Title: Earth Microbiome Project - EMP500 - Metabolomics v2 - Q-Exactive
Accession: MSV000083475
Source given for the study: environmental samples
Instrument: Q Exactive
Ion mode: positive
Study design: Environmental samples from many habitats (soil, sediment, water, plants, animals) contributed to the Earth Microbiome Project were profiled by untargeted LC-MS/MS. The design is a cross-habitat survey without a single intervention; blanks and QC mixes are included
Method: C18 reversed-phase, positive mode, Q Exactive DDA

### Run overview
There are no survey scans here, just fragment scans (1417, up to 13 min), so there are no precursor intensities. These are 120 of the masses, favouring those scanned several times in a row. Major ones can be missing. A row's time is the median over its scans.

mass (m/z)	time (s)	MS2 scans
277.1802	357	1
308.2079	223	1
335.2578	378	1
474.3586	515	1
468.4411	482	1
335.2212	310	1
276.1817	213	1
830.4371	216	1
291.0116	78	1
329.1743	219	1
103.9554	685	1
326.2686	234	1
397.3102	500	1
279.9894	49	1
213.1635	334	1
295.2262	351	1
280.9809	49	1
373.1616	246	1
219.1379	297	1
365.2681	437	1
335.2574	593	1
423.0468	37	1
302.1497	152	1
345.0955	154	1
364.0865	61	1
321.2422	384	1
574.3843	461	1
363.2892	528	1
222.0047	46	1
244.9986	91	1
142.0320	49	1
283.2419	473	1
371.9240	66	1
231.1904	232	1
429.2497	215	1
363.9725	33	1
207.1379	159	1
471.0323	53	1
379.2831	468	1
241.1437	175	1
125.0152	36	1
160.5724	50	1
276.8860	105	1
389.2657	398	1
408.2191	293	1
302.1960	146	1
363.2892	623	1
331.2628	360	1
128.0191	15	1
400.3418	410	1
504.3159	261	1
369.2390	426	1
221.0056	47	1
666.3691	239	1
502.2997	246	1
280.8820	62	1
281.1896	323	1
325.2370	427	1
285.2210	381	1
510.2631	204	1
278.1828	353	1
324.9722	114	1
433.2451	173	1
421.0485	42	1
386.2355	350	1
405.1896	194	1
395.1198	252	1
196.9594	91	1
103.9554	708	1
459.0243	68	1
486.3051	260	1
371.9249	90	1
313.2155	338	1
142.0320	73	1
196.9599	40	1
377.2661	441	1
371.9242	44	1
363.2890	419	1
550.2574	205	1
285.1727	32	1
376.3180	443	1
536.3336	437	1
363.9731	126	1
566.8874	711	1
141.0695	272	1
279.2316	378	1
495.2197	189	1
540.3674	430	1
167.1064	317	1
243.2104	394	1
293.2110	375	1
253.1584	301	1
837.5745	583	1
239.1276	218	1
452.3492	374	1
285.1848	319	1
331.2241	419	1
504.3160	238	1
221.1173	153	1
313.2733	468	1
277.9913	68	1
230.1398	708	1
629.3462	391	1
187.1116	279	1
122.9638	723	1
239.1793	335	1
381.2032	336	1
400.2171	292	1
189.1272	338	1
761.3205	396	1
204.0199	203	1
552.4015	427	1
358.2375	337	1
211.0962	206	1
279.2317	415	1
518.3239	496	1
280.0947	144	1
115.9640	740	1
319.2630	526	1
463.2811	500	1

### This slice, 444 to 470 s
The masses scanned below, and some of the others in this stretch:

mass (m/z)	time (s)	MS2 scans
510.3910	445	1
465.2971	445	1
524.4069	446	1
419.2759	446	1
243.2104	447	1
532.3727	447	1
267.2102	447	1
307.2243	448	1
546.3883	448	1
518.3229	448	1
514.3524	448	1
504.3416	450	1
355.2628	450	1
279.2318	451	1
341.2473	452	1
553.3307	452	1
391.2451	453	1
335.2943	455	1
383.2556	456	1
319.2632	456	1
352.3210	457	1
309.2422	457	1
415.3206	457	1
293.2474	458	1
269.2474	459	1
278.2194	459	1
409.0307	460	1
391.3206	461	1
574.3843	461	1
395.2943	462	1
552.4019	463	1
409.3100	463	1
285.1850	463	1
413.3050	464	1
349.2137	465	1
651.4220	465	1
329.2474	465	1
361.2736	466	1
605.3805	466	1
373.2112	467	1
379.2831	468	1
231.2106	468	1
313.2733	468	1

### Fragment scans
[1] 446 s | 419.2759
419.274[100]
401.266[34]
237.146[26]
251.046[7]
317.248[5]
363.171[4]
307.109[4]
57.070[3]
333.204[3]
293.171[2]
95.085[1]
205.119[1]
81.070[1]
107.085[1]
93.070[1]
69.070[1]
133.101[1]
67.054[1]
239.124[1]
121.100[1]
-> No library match. Ranked ion formulas (unconfirmed): C23H40NaO5+ 0.46. Mass differences fit H2O to 401.266. By mass alone: 57.070 C4H9+.

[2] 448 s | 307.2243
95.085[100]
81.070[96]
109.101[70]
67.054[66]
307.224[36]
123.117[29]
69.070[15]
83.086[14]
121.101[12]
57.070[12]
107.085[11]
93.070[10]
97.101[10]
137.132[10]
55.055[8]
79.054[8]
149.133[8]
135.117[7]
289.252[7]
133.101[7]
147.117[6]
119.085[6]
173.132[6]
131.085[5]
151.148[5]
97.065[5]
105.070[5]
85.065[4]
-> Best ion formula, uncertain: C17H32NaO3+. Another ion of the same compound would help confirm this. Confidence 0.85.
Peaks:
307.224 = precursor
151.148 = C11H19+
149.133 = C11H17+
147.117 = C11H15+
137.132 = C10H17+
135.117 = C10H15+
133.101 = C10H13+
131.085 = C10H11+
123.117 = C9H15+
121.101 = C9H13+
119.085 = C9H11+
109.101 = C8H13+
107.085 = C8H11+
105.070 = C8H9+
97.101 = C7H13+
97.065 = C6H9O+
95.085 = C7H11+
93.070 = C7H9+
85.065 = C5H9O+
83.086 = C6H11+
81.070 = C6H9+
79.054 = C6H7+
69.070 = C5H9+
67.054 = C5H7+
57.070 = C4H9+
55.055 = C4H7+

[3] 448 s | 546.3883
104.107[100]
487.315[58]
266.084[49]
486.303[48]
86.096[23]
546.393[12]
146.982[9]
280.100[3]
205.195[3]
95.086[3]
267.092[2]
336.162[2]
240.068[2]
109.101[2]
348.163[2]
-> Tentatively Edelfosine, CCCCCCCCCCCCCCCCCCOCC(COP(=O)([O-])OCC[N+](C)(C)C)OC or a related isomer (C27H58NO6P, [M+Na]+). Confidence 0.58.
Peaks:
546.393 = precursor
487.315 = C24H49NaO6P+ (C3H9N lost)
146.982 = C2H5NaO4P+
104.107 = C5H14NO+
86.096 = C5H12N+

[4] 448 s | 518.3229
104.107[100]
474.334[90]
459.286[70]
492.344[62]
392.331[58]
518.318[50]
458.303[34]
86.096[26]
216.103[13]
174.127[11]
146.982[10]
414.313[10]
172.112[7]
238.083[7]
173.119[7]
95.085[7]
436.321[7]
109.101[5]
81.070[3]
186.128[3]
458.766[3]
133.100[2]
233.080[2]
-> Best ion formula, uncertain: C31H45NNaO4+. Confidence 0.64.
Peaks:
518.318 = precursor
474.334 = C30H45NNaO2+ (CO2 lost)
459.286 = C29H40NaO3+ (C2H5NO lost)
458.303 = C29H41NNaO2+ (C2H4O2 lost)
436.321 = C29H42NO2+ (C2H3NaO2 lost)
414.313 = C28H41NNa+
392.331 = C28H42N+
238.083 = C13H13NNaO2+
216.103 = C13H14NO2+
174.127 = C12H16N+
172.112 = C12H14N+
109.101 = C8H13+
104.107 = C5H14NO+
95.085 = C7H11+
86.096 = C5H12N+

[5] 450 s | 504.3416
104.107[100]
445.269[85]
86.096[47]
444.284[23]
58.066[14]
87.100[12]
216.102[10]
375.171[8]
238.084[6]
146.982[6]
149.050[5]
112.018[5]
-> A weak lead: LPC O-16:0, C24H52NO6P, [M+Na]+. Confidence 0.62.
Peaks:
445.269 = C21H43NaO6P+ (C3H9N lost)
444.284 = C21H44NNaO5P+ (C3H8O lost)
146.982 = C2H5NaO4P+
104.107 = C5H14NO+
86.096 = C5H12N+
58.066 = C3H8N+

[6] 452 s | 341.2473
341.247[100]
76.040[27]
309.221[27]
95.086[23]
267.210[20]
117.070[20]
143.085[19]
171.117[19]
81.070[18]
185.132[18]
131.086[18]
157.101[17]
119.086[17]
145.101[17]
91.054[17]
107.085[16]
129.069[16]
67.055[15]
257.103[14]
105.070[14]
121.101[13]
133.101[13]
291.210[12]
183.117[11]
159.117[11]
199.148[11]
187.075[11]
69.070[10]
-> Composition C23H33O2+; not identified further. Confidence 0.99.
Peaks:
341.247 = precursor
309.221 = C22H29O+ (CH4O lost)
291.210 = C22H27+
267.210 = C20H27+ (C3H6O2 lost)
199.148 = C15H19+
187.075 = C12H11O2+
185.132 = C14H17+
183.117 = C14H15+
171.117 = C13H15+
159.117 = C12H15+
157.101 = C12H13+
145.101 = C11H13+
143.085 = C11H11+
133.101 = C10H13+
131.086 = C10H11+
129.069 = C10H9+
121.101 = C9H13+
119.086 = C9H11+
117.070 = C9H9+
107.085 = C8H11+
105.070 = C8H9+
95.086 = C7H11+
91.054 = C7H7+
81.070 = C6H9+
69.070 = C5H9+
67.055 = C5H7+

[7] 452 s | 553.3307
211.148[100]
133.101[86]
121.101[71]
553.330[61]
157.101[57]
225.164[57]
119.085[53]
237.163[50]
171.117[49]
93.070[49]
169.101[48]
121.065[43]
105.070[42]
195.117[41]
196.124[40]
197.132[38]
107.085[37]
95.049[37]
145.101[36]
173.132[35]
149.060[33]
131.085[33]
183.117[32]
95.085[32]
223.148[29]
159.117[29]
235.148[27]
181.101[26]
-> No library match. Ranked ion formulas (unconfirmed): C37H45O4+ 0.79. If right, neutral C37H44O4, [M+H]+. Assuming C37H45O4+: fragment formulas: 237.163 C18H21+, 235.148 C18H19+, 225.164 C17H21+, 223.148 C17H19+, 211.148 C16H19+, 197.132 C15H17+, 195.117 C15H15+, 183.117 C14H15+, 181.101 C14H13+, 173.132 C13H17+, 171.117 C13H15+, 169.101 C13H13+, 159.117 C12H15+, 157.101 C12H13+, 149.060 C9H9O2+, 145.101 C11H13+, 133.101 C10H13+, 131.085 C10H11+, 121.101 C9H13+, 121.065 C8H9O+, 119.085 C9H11+, 107.085 C8H11+, 105.070 C8H9+, 95.085 C7H11+, 95.049 C6H7O+, 93.070 C7H9+.

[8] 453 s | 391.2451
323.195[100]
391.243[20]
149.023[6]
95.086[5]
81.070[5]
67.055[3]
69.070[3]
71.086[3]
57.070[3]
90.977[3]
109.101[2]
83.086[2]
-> Composition C21H36NaO5+; not identified further. A better scan would help confirm this.

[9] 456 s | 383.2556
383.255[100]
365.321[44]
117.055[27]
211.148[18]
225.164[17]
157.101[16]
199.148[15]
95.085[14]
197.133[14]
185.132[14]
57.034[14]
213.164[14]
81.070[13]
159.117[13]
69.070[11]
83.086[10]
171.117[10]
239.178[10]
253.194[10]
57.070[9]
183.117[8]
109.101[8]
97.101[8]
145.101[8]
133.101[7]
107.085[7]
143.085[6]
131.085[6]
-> Best ion formula, uncertain: C23H36NaO3+. Another ion of the same compound would help confirm this. Confidence 0.85.
Peaks:
383.255 = precursor
253.194 = C19H25+
239.178 = C18H23+
225.164 = C17H21+
213.164 = C16H21+
211.148 = C16H19+
199.148 = C15H19+
197.133 = C15H17+
185.132 = C14H17+
183.117 = C14H15+
171.117 = C13H15+
159.117 = C12H15+
157.101 = C12H13+
145.101 = C11H13+
143.085 = C11H11+
133.101 = C10H13+
131.085 = C10H11+
117.055 = C5H9O3+
109.101 = C8H13+
107.085 = C8H11+
97.101 = C7H13+
95.085 = C7H11+
83.086 = C6H11+
81.070 = C6H9+
69.070 = C5H9+
57.070 = C4H9+
57.034 = C3H5O+

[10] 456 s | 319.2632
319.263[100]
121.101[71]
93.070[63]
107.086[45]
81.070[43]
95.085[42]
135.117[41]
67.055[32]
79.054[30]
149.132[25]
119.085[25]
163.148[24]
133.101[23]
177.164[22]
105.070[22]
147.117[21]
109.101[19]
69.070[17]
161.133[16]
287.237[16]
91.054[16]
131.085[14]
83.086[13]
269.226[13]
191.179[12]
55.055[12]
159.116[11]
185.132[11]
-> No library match. No confident formula. Mass differences fit CH4O to 287.237. By mass alone: 163.148 C12H19+, 161.133 C12H17+, 159.116 C12H15+, 149.132 C11H17+, 147.117 C11H15+, 135.117 C10H15+, 133.101 C10H13+, 131.085 C10H11+, 121.101 C9H13+, 119.085 C9H11+, 109.101 C8H13+, 107.086 C8H11+, 105.070 C8H9+, 95.085 C7H11+, 93.070 C7H9+, 91.054 C7H7+, 83.086 C6H11+, 81.070 C6H9+, 79.054 C6H7+, 69.070 C5H9+, 67.055 C5H7+.

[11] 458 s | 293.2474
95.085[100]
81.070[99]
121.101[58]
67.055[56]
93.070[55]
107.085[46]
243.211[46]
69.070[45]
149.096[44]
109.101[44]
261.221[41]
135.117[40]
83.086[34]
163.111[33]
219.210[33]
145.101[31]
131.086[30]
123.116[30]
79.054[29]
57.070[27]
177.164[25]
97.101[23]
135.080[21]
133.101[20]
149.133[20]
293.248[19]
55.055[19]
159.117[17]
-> A weak lead: FA 18:3 methyl ester, C19H32O2, [M+H]+. Confidence 0.57.
Peaks:
293.248 = precursor
261.221 = C18H29O+ (CH4O lost)
243.211 = C18H27+
219.210 = C16H27+ (C3H6O2 lost)
177.164 = C13H21+
163.111 = C11H15O+
159.117 = C12H15+
149.133 = C11H17+
149.096 = C10H13O+
145.101 = C11H13+
135.117 = C10H15+
135.080 = C9H11O+
133.101 = C10H13+
131.086 = C10H11+
123.116 = C9H15+
121.101 = C9H13+
109.101 = C8H13+
107.085 = C8H11+
97.101 = C7H13+
95.085 = C7H11+
93.070 = C7H9+
83.086 = C6H11+
81.070 = C6H9+
79.054 = C6H7+
69.070 = C5H9+
67.055 = C5H7+
57.070 = C4H9+
55.055 = C4H7+

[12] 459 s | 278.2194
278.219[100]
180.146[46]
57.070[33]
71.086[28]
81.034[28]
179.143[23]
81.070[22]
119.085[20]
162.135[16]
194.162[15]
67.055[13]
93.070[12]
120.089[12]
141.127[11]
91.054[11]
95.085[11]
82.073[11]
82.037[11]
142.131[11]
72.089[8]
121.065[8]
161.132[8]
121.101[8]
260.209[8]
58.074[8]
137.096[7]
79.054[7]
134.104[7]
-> Composition C18H29O2+; not identified further. Confidence 0.97. Likely class: Fatty Acyls. What was isolated is the M+1 isotope of that ion.

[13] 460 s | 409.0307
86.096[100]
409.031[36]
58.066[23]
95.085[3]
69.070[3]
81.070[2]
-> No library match. No confident formula. By mass alone: 86.096 C5H12N+, 58.066 C3H8N+.

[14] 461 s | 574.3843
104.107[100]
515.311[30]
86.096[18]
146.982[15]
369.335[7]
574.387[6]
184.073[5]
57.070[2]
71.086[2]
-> C28H58NNaO7P+; most likely C28H58NO7P as [M+Na]+. No structure assigned. Confidence 1.00.
Peaks:
574.387 = precursor
515.311 = C25H49NaO7P+ (C3H9N lost)
146.982 = C2H5NaO4P+
104.107 = C5H14NO+
86.096 = C5H12N+

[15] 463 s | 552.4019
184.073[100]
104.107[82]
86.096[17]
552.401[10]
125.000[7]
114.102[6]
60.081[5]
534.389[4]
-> Elutes with scan 14, and the two masses fit one molecule, C28H58NO7P, as [M+Na]+ there and [M+H]+ here. Lipid: LPC 20:0 (C28H58NO7P, [M+H]+).
Peaks:
552.401 = precursor
184.073 = C5H15NO4P+
125.000 = C2H6O4P+
104.107 = C5H14NO+
86.096 = C5H12N+
60.081 = C3H10N+

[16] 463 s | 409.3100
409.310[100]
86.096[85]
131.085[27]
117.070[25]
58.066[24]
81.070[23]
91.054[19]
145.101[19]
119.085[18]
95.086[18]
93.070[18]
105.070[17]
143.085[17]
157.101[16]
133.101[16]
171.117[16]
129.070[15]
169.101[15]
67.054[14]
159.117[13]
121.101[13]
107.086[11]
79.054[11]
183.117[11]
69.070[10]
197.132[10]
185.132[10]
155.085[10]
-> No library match. Ranked ion formulas (unconfirmed): C20H45N2O4S+ 0.46. By mass alone: 171.117 C13H15+, 169.101 C13H13+, 159.117 C12H15+, 157.101 C12H13+, 155.085 C12H11+, 145.101 C11H13+, 143.085 C11H11+, 133.101 C10H13+, 131.085 C10H11+, 129.070 C10H9+, 121.101 C9H13+, 119.085 C9H11+, 117.070 C9H9+, 107.086 C8H11+, 105.070 C8H9+, 95.086 C7H11+, 93.070 C7H9+, 91.054 C7H7+, 86.096 C5H12N+, 81.070 C6H9+, 79.054 C6H7+, 69.070 C5H9+, 67.054 C5H7+, 58.066 C3H8N+.

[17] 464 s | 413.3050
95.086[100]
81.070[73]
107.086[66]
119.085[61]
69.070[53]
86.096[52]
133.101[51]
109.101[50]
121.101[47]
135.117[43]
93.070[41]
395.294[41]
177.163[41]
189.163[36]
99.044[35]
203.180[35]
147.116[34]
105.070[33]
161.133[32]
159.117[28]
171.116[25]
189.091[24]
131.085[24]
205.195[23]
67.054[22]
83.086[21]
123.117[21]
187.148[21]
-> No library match. No confident formula. Mass differences fit H2O to 395.294. By mass alone: 171.116 C13H15+, 159.117 C12H15+, 147.116 C11H15+, 135.117 C10H15+, 133.101 C10H13+, 131.085 C10H11+, 123.117 C9H15+, 121.101 C9H13+, 119.085 C9H11+, 109.101 C8H13+, 107.086 C8H11+, 105.070 C8H9+, 99.044 C5H7O2+, 95.086 C7H11+, 93.070 C7H9+, 86.096 C5H12N+, 83.086 C6H11+, 81.070 C6H9+, 69.070 C5H9+, 67.054 C5H7+.

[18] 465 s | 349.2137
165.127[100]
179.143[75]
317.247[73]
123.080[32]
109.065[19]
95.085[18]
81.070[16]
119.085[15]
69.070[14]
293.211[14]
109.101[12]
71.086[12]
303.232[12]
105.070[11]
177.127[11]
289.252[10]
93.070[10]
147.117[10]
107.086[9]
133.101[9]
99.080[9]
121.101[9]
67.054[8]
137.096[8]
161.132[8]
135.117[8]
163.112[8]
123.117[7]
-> Best ion formula, uncertain: C22H30NaO2+. Another ion of the same compound would help confirm this. Confidence 0.66.
Peaks:
179.143 = C12H19O+
177.127 = C12H17O+
165.127 = C11H17O+
163.112 = C11H15O+
161.132 = C12H17+
147.117 = C11H15+
137.096 = C9H13O+
135.117 = C10H15+
133.101 = C10H13+
123.117 = C9H15+
123.080 = C8H11O+
121.101 = C9H13+
119.085 = C9H11+
109.101 = C8H13+
109.065 = C7H9O+
107.086 = C8H11+
105.070 = C8H9+
99.080 = C6H11O+
95.085 = C7H11+
93.070 = C7H9+
81.070 = C6H9+
71.086 = C5H11+
69.070 = C5H9+
67.054 = C5H7+

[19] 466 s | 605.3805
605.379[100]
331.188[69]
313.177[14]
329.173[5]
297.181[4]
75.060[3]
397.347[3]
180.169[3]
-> Best ion formula, uncertain: C36H54NaO6+. Another ion of the same compound would help confirm this. Confidence 0.59.
Peaks:
605.379 = precursor
397.347 = C28H45O+
331.188 = C18H28NaO4+
329.173 = C18H26NaO4+
313.177 = C18H26NaO3+

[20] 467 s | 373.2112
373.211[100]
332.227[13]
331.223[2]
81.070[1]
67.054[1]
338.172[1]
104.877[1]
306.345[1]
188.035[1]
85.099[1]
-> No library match. No confident formula. By mass alone: 81.070 C6H9+, 67.054 C5H7+.

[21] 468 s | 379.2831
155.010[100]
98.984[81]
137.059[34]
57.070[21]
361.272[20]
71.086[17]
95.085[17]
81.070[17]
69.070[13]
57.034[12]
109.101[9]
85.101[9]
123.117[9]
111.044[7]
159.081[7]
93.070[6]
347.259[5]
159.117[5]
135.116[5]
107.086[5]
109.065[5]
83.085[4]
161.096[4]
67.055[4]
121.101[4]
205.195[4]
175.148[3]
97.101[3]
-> Best ion formula, uncertain: C23H39O4+. A better scan would help confirm this.

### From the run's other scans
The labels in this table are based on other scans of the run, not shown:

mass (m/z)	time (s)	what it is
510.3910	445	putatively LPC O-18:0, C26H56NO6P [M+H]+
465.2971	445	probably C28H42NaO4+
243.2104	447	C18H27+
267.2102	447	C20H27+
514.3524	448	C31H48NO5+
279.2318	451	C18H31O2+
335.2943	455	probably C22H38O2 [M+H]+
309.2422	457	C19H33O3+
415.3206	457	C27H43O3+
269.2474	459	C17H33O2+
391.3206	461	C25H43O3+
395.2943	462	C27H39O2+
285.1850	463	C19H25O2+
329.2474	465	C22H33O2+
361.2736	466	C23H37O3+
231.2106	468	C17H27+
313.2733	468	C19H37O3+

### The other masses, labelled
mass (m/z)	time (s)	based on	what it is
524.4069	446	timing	probably [M+H]+ of the molecule that gives 546.3883 (tentatively Edelfosine or an isomer)
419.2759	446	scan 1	no label
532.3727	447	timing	probably [M+Na]+ of the molecule that gives 510.3910 (putatively LPC O-18:0)
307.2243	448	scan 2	tentatively C17H32NaO3+
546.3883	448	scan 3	tentatively Edelfosine or an isomer, C27H58NO6P [M+Na]+
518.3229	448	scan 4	tentatively C31H45NNaO4+
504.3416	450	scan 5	tentatively LPC O-16:0, C24H52NO6P [M+Na]+
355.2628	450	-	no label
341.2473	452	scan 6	C23H33O2+
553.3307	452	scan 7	no label
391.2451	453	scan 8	probably C21H36NaO5+
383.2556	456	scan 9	tentatively C23H36NaO3+
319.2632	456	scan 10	no label
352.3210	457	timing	probably [M+NH4]+ of the molecule that gives 335.2943 (C22H38O2)
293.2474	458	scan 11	tentatively FA 18:3 methyl ester, C19H32O2 [M+H]+
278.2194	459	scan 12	perhaps an isotope peak of C18H29O2+
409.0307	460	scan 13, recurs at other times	no label (perhaps background, or a peak's tail)
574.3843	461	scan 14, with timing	probably [M+Na]+ of the molecule that gives 552.4019 (LPC 20:0)
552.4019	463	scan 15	LPC 20:0, C28H58NO7P [M+H]+
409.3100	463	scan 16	no label
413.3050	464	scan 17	no label
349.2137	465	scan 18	tentatively C22H30NaO2+
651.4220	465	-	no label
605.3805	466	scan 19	tentatively C36H54NaO6+
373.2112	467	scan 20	no label
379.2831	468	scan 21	tentatively C23H39O4+

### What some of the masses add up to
- At 445 s, 2 masses probably come from one molecule, putatively LPC O-18:0 (C26H56NO6P): 510.3910 [M+H]+ and 532.3727 [M+Na]+.
- At 448 s, 2 masses probably come from one molecule, tentatively Edelfosine or an isomer (C27H58NO6P): 546.3883 [M+Na]+ and 524.4069 [M+H]+.
- At 455 s, 2 masses probably come from one molecule, C22H38O2: 335.2943 [M+H]+ and 352.3210 [M+NH4]+.
- At 463 s, 2 masses probably come from one molecule, LPC 20:0 (C28H58NO7P): 552.4019 [M+H]+ and 574.3843 [M+Na]+.